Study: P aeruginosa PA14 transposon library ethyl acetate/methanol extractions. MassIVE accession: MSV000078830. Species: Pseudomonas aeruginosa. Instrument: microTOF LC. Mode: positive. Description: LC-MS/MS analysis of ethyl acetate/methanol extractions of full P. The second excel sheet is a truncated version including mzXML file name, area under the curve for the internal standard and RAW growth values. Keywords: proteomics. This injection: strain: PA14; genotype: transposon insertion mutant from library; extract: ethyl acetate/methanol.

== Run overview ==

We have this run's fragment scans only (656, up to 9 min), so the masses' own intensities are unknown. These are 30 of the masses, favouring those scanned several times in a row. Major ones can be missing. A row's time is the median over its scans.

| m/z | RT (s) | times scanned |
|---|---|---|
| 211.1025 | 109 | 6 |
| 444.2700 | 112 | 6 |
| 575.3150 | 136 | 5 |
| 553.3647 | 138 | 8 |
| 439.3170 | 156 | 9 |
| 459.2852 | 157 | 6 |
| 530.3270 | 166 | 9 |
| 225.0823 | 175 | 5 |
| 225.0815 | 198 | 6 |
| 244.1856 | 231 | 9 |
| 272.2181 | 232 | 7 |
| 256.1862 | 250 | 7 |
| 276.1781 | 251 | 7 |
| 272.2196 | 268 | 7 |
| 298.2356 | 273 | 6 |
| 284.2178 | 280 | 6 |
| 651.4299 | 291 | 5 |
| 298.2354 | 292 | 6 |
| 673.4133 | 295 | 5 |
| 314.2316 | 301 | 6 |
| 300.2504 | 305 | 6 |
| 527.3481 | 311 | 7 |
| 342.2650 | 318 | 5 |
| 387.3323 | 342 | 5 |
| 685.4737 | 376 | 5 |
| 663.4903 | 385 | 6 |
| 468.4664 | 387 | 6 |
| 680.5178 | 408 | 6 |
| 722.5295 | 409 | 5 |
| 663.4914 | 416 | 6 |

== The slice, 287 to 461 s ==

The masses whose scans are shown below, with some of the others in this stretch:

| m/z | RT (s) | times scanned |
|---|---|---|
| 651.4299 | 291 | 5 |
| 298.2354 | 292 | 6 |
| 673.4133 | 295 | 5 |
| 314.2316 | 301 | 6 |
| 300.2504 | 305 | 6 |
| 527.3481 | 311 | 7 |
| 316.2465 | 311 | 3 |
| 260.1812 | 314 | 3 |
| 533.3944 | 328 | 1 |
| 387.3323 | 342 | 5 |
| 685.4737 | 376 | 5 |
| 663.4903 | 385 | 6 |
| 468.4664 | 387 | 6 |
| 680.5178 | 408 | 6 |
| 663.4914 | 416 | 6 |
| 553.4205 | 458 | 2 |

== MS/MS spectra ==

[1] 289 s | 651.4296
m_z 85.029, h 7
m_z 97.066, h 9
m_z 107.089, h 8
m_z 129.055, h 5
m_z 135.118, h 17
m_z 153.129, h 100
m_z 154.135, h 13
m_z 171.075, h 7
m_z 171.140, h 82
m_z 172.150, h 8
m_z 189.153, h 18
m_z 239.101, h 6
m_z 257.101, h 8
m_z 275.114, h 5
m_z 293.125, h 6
Best ion formula, uncertain: C33H63O12+.
Annotated peaks: 293.125 C12H21O8+; 275.114 C12H19O7+; 257.101 C12H17O6+; 171.140 C10H19O2+; 153.129 C10H17O+; 135.118 C10H15+; 129.055 C6H9O3+; 97.066 C6H9O+; 85.029 C4H5O2+

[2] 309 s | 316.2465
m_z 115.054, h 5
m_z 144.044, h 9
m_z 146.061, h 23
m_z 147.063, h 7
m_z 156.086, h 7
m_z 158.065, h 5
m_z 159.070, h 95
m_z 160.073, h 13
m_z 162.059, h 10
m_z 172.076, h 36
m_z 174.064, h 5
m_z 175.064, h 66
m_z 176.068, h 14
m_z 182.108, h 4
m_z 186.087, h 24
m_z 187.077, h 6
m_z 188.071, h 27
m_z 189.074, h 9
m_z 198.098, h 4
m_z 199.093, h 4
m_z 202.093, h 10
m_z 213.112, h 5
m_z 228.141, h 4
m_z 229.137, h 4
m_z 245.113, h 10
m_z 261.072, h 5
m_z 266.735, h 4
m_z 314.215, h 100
Reads as calcium adduct ion (CaC15H36N2O2+).

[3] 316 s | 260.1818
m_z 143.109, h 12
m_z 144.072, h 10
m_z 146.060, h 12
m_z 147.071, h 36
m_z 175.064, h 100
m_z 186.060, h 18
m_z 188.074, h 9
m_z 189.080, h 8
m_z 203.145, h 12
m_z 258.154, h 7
Reads as calcium adduct ion (CaC11H28N2O2+).

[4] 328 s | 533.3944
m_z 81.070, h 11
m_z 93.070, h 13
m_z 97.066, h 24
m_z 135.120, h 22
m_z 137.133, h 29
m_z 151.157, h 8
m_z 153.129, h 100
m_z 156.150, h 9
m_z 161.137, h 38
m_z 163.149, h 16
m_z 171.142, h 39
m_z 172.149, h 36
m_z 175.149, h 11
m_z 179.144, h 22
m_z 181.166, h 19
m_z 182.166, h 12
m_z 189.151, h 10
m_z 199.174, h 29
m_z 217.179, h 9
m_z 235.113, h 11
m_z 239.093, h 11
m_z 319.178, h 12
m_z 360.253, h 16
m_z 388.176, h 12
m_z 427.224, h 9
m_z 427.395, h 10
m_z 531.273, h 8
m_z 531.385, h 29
Best ion formula, uncertain: C31H53N2O5+.
Annotated peaks: 427.395 C30H51O+; 360.253 C22H34NO3+; 235.113 C17H15O+; 217.179 C12H25O3+; 179.144 C12H19O+; 175.149 C13H19+; 163.149 C12H19+; 153.129 C10H17O+; 137.133 C10H17+; 97.066 C6H9O+; 93.070 C7H9+; 81.070 C6H9+

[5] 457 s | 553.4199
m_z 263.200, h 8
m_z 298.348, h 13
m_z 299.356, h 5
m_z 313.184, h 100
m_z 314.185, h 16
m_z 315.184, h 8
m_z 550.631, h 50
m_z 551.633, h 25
Best ion formula, uncertain: C34H58NaO4+. This scan alone may not settle the call. Much of the strong signal is not assigned to this ion.

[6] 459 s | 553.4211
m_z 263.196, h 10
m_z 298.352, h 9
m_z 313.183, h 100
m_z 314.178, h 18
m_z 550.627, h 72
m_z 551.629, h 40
Best ion formula, uncertain: C34H58NaO4+. This scan alone may not settle the call. Much of the strong signal is not assigned to this ion.

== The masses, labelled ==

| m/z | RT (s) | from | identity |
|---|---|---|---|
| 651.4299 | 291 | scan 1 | tentatively C33H63O12+ |
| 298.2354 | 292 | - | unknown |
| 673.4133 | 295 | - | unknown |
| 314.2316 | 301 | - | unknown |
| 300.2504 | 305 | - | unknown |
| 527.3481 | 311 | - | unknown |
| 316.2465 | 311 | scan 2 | probably a calcium adduct ion |
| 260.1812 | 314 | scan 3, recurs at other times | probably a calcium adduct ion (perhaps background, or a peak's tail) |
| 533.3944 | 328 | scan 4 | tentatively C31H53N2O5+ |
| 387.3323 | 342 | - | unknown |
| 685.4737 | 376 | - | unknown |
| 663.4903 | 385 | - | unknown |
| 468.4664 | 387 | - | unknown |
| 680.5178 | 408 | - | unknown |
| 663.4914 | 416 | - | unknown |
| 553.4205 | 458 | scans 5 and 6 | tentatively C34H58NaO4+ (the spectrum may be mixed) |